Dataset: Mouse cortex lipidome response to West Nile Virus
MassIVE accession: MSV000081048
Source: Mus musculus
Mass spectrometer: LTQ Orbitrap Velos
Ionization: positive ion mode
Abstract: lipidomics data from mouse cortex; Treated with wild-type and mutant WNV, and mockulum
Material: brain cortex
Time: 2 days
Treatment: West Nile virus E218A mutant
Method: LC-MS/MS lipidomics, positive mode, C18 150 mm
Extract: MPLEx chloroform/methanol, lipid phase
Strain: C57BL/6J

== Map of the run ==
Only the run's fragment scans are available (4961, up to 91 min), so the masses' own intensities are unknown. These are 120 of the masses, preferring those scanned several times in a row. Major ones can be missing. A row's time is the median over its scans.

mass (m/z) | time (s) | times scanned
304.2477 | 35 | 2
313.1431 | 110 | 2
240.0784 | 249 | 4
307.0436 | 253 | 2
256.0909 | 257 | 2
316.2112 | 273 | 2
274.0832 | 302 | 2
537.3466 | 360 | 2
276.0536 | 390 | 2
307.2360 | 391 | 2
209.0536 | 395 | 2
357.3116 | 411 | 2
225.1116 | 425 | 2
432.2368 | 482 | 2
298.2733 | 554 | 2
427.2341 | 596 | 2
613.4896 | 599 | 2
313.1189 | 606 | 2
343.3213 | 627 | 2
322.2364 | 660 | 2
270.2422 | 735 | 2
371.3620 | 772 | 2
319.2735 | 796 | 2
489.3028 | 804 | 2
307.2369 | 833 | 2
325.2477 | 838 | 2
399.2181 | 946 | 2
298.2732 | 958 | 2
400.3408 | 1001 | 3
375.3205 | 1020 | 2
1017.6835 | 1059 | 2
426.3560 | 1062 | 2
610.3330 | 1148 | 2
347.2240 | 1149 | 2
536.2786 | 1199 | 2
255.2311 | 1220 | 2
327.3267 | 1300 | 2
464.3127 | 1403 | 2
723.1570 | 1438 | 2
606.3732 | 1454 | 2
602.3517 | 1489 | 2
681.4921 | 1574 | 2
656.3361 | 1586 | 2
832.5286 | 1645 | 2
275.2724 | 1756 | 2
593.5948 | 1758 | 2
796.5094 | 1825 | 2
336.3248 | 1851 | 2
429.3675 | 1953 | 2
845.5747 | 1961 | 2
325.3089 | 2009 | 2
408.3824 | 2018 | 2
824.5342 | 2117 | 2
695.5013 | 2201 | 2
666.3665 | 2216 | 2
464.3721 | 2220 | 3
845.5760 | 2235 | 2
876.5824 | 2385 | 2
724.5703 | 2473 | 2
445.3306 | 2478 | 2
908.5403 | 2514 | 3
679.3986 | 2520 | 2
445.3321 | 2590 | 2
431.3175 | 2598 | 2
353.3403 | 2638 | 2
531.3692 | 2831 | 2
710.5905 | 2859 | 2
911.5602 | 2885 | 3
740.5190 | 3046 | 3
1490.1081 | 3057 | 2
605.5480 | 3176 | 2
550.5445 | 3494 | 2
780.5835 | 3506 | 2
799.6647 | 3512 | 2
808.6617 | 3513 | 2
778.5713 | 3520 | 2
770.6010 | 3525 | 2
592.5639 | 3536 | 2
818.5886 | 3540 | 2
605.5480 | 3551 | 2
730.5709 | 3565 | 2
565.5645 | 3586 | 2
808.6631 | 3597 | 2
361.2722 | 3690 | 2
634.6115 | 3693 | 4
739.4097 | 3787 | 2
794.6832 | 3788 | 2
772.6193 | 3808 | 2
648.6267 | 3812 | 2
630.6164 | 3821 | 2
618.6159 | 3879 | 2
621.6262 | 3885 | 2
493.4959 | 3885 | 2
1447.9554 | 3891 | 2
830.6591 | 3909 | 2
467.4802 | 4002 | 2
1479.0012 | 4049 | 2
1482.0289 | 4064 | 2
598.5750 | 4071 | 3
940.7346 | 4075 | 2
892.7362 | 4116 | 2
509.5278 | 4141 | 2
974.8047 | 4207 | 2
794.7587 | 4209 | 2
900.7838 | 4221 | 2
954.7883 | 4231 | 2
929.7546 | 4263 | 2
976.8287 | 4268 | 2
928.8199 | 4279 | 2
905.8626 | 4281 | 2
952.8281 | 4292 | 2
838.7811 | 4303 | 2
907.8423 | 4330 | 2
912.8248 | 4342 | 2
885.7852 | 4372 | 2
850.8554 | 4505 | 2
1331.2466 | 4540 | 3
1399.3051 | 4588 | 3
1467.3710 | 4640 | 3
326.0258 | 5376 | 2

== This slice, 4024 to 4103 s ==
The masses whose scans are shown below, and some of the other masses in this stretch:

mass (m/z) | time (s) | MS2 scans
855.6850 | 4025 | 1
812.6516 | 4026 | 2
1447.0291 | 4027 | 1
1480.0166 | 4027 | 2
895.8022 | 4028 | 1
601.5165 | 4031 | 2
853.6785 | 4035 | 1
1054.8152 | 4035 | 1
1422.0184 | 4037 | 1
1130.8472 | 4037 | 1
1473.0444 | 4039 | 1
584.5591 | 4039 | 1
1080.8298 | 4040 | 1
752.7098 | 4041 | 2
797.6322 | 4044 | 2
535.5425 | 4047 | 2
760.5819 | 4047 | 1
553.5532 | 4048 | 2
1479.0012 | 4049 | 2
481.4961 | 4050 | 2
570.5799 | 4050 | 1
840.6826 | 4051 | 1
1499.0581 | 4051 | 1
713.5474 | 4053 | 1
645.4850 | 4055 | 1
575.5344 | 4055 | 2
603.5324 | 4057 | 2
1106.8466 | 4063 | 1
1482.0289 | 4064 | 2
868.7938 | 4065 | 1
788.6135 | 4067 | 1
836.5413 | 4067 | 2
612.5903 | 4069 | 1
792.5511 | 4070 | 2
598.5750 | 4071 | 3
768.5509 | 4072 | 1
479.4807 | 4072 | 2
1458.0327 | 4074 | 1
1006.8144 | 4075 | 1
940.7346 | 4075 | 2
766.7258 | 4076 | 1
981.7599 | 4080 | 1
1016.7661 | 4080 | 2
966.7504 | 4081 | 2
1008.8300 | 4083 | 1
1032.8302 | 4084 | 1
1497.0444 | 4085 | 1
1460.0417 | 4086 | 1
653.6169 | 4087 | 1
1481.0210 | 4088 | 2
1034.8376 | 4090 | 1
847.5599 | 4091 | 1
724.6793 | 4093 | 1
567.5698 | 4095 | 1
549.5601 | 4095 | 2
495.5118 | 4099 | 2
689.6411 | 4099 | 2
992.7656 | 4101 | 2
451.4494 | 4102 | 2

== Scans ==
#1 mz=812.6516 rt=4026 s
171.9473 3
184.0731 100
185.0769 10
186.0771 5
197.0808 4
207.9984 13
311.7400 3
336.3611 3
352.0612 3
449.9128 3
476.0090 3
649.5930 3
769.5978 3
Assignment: Precursor ion composition C47H91NO7P+; no structure assigned.
Assigned peaks:
  184.0731 C5H15NO4P+
  197.0808 C10H13O4+

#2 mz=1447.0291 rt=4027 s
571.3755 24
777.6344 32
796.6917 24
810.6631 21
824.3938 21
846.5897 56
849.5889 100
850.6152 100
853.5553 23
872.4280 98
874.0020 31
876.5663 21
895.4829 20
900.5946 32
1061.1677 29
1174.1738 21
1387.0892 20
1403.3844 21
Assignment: Tentative composition C79H150NO17P2+. This ion alone may not settle the call. Some main peaks are unassigned, so the spectrum may be mixed.

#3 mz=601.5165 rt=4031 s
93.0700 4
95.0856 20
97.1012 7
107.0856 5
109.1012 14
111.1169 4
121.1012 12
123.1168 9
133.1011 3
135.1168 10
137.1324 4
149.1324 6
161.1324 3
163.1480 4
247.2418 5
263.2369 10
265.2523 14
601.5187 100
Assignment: Likely formula C39H70O5 ([M+H-H2O]+, ion C39H69O4+).
Assigned peaks:
  93.0700 C7H9+
  95.0856 C7H11+
  97.1012 C7H13+
  107.0856 C8H11+
  109.1012 C8H13+
  111.1169 C8H15+
  121.1012 C9H13+
  123.1168 C9H15+
  133.1011 C10H13+
  135.1168 C10H15+
  137.1324 C10H17+
  149.1324 C11H17+
  161.1324 C12H17+
  163.1480 C12H19+
  247.2418 C18H31+
  263.2369 C18H31O+
  265.2523 C18H33O+
  601.5187 precursor

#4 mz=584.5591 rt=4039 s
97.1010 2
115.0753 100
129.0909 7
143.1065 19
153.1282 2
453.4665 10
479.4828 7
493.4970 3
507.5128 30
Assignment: Tentative composition C36H74NO4+.
Assigned peaks:
  115.0753 C6H11O2+
  129.0909 C7H13O2+
  143.1065 C8H15O2+
  453.4665 C30H61O2+
  479.4828 C32H63O2+
  507.5128 C34H67O2+

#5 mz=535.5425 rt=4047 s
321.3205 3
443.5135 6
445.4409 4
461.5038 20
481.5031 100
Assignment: Reads as inorganic or metal-containing ion. A better scan would help confirm this.

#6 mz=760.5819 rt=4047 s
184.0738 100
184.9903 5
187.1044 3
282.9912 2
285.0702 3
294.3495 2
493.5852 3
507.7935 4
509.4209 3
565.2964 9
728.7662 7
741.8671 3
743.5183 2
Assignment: Fragments are those of a phosphatidylcholine. Mass fits PC 34:1, C42H82NO8P, as [M+H]+. Only the total of carbons and double bonds is known.
Assigned peaks:
  184.0738 C5H15NO4P+

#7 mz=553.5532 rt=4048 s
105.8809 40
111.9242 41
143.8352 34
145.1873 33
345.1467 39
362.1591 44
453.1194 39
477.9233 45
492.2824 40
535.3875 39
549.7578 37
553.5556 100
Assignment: Tentative composition C36H73O3+. A better scan would help confirm this.

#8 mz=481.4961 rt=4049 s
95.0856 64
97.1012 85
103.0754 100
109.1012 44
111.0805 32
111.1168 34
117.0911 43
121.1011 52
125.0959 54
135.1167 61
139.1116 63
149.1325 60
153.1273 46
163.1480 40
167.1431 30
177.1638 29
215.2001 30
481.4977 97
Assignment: [M+H]+ of C32H64O2; a weak lead is Methyl hentriacontanoate, CCCCCCCCCCCCCCCCCCCCCCCCCCCCCCC(=O)OC or something close to it. Class: Fatty Acyls.
Possible structures for C32H64O2 [M+H]+ (probability):
  Methyl hentriacontanoate, CCCCCCCCCCCCCCCCCCCCCCCCCCCCCCC(=O)OC: 21%
  ethyl triacontanoate, CCCCCCCCCCCCCCCCCCCCCCCCCCCCCC(=O)OCC: 5%
  hexyl hexacosanoate, CCCCCCCCCCCCCCCCCCCCCCCCCC(=O)OCCCCCC: 4%
  something else: 70%
Assigned peaks:
  95.0856 C7H11+
  97.1012 C7H13+
  103.0754 C5H11O2+
  109.1012 C8H13+
  111.0805 C7H11O+
  111.1168 C8H15+
  117.0911 C6H13O2+
  121.1011 C9H13+
  125.0959 C8H13O+
  135.1167 C10H15+
  139.1116 C9H15O+
  149.1325 C11H17+
  153.1273 C10H17O+
  163.1480 C12H19+
  167.1431 C11H19O+
  177.1638 C13H21+
  215.2001 C13H27O2+
  481.4977 precursor

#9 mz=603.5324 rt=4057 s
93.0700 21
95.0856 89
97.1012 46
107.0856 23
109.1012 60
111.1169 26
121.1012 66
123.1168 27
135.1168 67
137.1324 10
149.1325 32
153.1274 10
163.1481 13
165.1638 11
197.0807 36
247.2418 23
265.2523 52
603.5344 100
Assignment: Likely formula C39H72O5 ([M+H-H2O]+, ion C39H71O4+). Class: Glycerolipids.
Assigned peaks:
  93.0700 C7H9+
  95.0856 C7H11+
  97.1012 C7H13+
  107.0856 C8H11+
  109.1012 C8H13+
  111.1169 C8H15+
  121.1012 C9H13+
  123.1168 C9H15+
  135.1168 C10H15+
  137.1324 C10H17+
  149.1325 C11H17+
  153.1274 C10H17O+
  163.1481 C12H19+
  165.1638 C12H21+
  197.0807 C10H13O4+
  247.2418 C18H31+
  265.2523 C18H33O+
  603.5344 precursor

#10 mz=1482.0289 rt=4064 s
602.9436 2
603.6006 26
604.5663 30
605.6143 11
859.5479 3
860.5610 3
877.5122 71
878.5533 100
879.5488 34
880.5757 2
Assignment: Tentative composition C81H150NaO17P2+. What was isolated is the M+2 isotope of that ion.

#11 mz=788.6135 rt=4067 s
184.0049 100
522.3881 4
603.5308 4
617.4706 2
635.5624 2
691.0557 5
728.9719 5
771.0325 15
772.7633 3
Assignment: Tentative composition C44H87NO8P+. Some main peaks are unassigned, so the spectrum may be mixed.

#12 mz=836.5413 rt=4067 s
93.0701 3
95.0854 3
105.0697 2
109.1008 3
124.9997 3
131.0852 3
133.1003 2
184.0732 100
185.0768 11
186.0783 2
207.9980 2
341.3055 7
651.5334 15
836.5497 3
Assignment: Likely formula C46H78NO10P ([M+H]+, ion C46H79NO10P+). Class: Glycerophospholipids.
Assigned peaks:
  184.0732 C5H15NO4P+
  341.3055 C21H41O3+
  836.5497 precursor

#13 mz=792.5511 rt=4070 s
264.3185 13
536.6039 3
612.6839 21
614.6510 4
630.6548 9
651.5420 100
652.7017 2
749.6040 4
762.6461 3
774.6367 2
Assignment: Tentative composition C45H79NO8P+. A better scan would help confirm this.

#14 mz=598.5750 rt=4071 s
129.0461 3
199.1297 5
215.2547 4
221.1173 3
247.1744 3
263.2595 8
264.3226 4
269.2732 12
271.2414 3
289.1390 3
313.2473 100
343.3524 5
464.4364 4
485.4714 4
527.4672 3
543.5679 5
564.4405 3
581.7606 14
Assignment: Tentative composition C37H76NO4+. A better scan would help confirm this. Some main peaks are unassigned, so the spectrum may be mixed.

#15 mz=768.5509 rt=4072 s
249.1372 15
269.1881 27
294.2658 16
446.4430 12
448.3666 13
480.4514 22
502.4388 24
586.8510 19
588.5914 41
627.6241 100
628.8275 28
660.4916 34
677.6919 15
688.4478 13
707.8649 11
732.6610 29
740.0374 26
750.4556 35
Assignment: Tentative composition C43H79NO8P+.

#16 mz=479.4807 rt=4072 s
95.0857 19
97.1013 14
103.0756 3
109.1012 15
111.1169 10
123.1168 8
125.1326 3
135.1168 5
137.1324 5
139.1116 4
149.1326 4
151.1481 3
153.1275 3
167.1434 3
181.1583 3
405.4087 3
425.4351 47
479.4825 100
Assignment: Tentative composition C32H63O2+.
Assigned peaks:
  95.0857 C7H11+
  97.1013 C7H13+
  103.0756 C5H11O2+
  109.1012 C8H13+
  111.1169 C8H15+
  123.1168 C9H15+
  125.1326 C9H17+
  135.1168 C10H15+
  137.1324 C10H17+
  139.1116 C9H15O+
  149.1326 C11H17+
  151.1481 C11H19+
  153.1275 C10H17O+
  167.1434 C11H19O+
  181.1583 C12H21O+
  405.4087 C28H53O+
  425.4351 C28H57O2+
  479.4825 precursor

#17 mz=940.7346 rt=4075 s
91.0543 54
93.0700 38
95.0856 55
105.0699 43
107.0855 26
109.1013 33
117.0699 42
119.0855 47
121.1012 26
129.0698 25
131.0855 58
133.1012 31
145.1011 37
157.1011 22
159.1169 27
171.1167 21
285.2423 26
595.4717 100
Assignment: Lipid: TG 58:12 (C61H94O6, [M+NH4]+).
Assigned peaks:
  91.0543 C7H7+
  93.0700 C7H9+
  95.0856 C7H11+
  105.0699 C8H9+
  107.0855 C8H11+
  109.1013 C8H13+
  117.0699 C9H9+
  119.0855 C9H11+
  121.1012 C9H13+
  129.0698 C10H9+
  131.0855 C10H11+
  133.1012 C10H13+
  145.1011 C11H13+
  157.1011 C12H13+
  159.1169 C12H15+
  171.1167 C13H15+
  285.2423 C17H33O3+
  595.4717 C39H63O4+

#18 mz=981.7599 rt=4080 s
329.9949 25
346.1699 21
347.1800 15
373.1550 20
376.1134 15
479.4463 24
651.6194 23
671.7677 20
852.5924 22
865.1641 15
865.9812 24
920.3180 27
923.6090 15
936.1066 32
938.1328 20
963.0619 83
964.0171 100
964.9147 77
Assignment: Composition C63H101N2O6+; not identified further. This ion alone may not settle the call.

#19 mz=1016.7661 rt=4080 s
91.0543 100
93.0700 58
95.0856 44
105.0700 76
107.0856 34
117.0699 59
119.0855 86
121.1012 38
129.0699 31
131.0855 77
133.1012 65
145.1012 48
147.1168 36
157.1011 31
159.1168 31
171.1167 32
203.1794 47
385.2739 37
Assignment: Likely formula C67H98O6 ([M+NH4]+, ion C67H102NO6+). Class: Glycerolipids.
Assigned peaks:
  91.0543 C7H7+
  93.0700 C7H9+
  95.0856 C7H11+
  105.0700 C8H9+
  107.0856 C8H11+
  117.0699 C9H9+
  119.0855 C9H11+
  121.1012 C9H13+
  129.0699 C10H9+
  131.0855 C10H11+
  133.1012 C10H13+
  145.1012 C11H13+
  147.1168 C11H15+
  157.1011 C12H13+
  159.1168 C12H15+
  171.1167 C13H15+
  203.1794 C15H23+
  385.2739 C25H37O3+

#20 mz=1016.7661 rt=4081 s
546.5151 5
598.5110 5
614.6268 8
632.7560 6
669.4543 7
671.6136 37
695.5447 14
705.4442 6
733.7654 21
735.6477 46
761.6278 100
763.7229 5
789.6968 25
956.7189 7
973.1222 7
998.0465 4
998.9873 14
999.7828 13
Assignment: Composition C67H102NO6+; not identified further. Class: Glycerolipids. A better scan would help confirm this.
Assigned peaks:
  671.6136 C48H79O+
  695.5447 C51H69N+•
  735.6477 C46H87O6+
  761.6278 C50H83NO4+•
  789.6968 C50H93O6+

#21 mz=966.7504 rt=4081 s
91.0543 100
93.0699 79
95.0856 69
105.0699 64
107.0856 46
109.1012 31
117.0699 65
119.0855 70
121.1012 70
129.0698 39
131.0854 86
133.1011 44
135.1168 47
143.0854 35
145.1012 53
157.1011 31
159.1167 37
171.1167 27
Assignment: Tentative composition C63H100NO6+.
Assigned peaks:
  91.0543 C7H7+
  93.0699 C7H9+
  95.0856 C7H11+
  105.0699 C8H9+
  107.0856 C8H11+
  109.1012 C8H13+
  117.0699 C9H9+
  119.0855 C9H11+
  121.1012 C9H13+
  129.0698 C10H9+
  131.0854 C10H11+
  133.1011 C10H13+
  135.1168 C10H15+
  143.0854 C11H11+
  145.1012 C11H13+
  157.1011 C12H13+
  159.1167 C12H15+
  171.1167 C13H15+

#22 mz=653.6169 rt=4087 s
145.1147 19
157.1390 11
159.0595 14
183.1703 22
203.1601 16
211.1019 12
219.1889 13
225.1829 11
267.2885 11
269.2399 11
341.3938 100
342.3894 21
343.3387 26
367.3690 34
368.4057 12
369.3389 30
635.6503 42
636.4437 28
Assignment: Tentative composition C40H81N2O4+. This ion alone may not settle the call.

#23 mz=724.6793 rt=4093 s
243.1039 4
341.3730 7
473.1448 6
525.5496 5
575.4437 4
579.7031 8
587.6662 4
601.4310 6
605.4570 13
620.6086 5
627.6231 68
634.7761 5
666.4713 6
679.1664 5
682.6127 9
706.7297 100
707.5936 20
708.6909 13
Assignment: Tentative composition C45H90NO5+. A better scan would help confirm this.

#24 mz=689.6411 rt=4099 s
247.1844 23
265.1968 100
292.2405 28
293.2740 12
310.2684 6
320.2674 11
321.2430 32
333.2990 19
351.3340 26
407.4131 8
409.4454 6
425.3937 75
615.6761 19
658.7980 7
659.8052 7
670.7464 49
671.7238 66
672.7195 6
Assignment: Tentative composition C45H85O4+.

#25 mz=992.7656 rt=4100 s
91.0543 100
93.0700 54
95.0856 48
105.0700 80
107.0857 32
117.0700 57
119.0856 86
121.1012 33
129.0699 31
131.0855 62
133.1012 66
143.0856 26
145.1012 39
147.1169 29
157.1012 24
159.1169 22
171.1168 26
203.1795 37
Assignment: Likely formula C65H98O6 ([M+NH4]+, ion C65H102NO6+). Class: Glycerolipids.
Assigned peaks:
  91.0543 C7H7+
  93.0700 C7H9+
  95.0856 C7H11+
  105.0700 C8H9+
  107.0857 C8H11+
  117.0700 C9H9+
  119.0856 C9H11+
  121.1012 C9H13+
  129.0699 C10H9+
  131.0855 C10H11+
  133.1012 C10H13+
  143.0856 C11H11+
  145.1012 C11H13+
  147.1169 C11H15+
  157.1012 C12H13+
  159.1169 C12H15+
  171.1168 C13H15+
  203.1795 C15H23+

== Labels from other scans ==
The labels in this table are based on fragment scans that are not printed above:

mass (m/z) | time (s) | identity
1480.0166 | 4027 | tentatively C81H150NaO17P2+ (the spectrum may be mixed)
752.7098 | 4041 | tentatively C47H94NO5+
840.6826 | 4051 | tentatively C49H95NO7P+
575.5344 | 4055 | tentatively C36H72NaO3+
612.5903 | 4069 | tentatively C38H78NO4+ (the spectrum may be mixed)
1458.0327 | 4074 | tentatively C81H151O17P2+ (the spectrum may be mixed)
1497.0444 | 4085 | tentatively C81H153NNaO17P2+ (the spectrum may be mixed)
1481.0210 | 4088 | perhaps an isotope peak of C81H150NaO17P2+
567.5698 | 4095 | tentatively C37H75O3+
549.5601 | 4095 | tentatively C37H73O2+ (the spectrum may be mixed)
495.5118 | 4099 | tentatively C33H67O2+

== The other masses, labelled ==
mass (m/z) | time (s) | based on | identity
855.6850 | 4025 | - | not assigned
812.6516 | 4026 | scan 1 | C47H91NO7P+
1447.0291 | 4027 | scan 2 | tentatively C79H150NO17P2+ (the spectrum may be mixed)
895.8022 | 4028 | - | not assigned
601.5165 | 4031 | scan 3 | probably C39H70O5 [M+H-H2O]+
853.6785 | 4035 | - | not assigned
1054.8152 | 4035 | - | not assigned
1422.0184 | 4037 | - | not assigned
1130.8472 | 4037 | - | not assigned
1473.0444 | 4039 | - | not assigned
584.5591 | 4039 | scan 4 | tentatively C36H74NO4+
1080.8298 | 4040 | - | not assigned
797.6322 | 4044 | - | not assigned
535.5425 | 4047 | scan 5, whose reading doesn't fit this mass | not assigned
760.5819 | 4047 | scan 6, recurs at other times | PC 34:1, C42H82NO8P [M+H]+ (perhaps background, or a peak's tail)
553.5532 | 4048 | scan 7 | tentatively C36H73O3+
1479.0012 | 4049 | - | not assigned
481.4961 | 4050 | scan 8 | tentatively Methyl hentriacontanoate or an isomer, C32H64O2 [M+H]+
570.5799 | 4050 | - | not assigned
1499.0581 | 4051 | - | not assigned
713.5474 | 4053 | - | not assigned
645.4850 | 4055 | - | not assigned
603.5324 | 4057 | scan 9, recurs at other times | probably C39H72O5 [M+H-H2O]+ (perhaps background, or a peak's tail)
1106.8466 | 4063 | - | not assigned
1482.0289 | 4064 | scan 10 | perhaps an isotope peak of C81H150NaO17P2+
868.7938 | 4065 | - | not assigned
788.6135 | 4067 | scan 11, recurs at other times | tentatively C44H87NO8P+ (the spectrum may be mixed) (perhaps background, or a peak's tail)
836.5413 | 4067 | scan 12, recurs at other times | probably C46H78NO10P [M+H]+ (perhaps background, or a peak's tail)
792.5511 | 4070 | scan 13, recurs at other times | tentatively C45H79NO8P+ (perhaps background, or a peak's tail)
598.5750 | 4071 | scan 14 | tentatively C37H76NO4+ (the spectrum may be mixed)
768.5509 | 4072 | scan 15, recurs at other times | tentatively C43H79NO8P+ (perhaps background, or a peak's tail)
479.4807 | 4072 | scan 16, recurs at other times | tentatively C32H63O2+ (perhaps background, or a peak's tail)
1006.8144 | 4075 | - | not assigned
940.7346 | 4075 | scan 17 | TG 58:12, C61H94O6 [M+NH4]+
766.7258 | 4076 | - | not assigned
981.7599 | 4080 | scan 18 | probably C63H101N2O6+
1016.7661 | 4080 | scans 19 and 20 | probably C67H98O6 [M+NH4]+
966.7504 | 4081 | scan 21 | tentatively C63H100NO6+
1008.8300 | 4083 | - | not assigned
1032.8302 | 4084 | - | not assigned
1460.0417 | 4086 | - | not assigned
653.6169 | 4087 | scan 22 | tentatively C40H81N2O4+
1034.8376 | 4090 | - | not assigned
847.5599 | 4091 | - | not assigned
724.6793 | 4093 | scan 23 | tentatively C45H90NO5+
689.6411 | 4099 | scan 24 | tentatively C45H85O4+
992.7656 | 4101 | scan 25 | probably C65H98O6 [M+NH4]+
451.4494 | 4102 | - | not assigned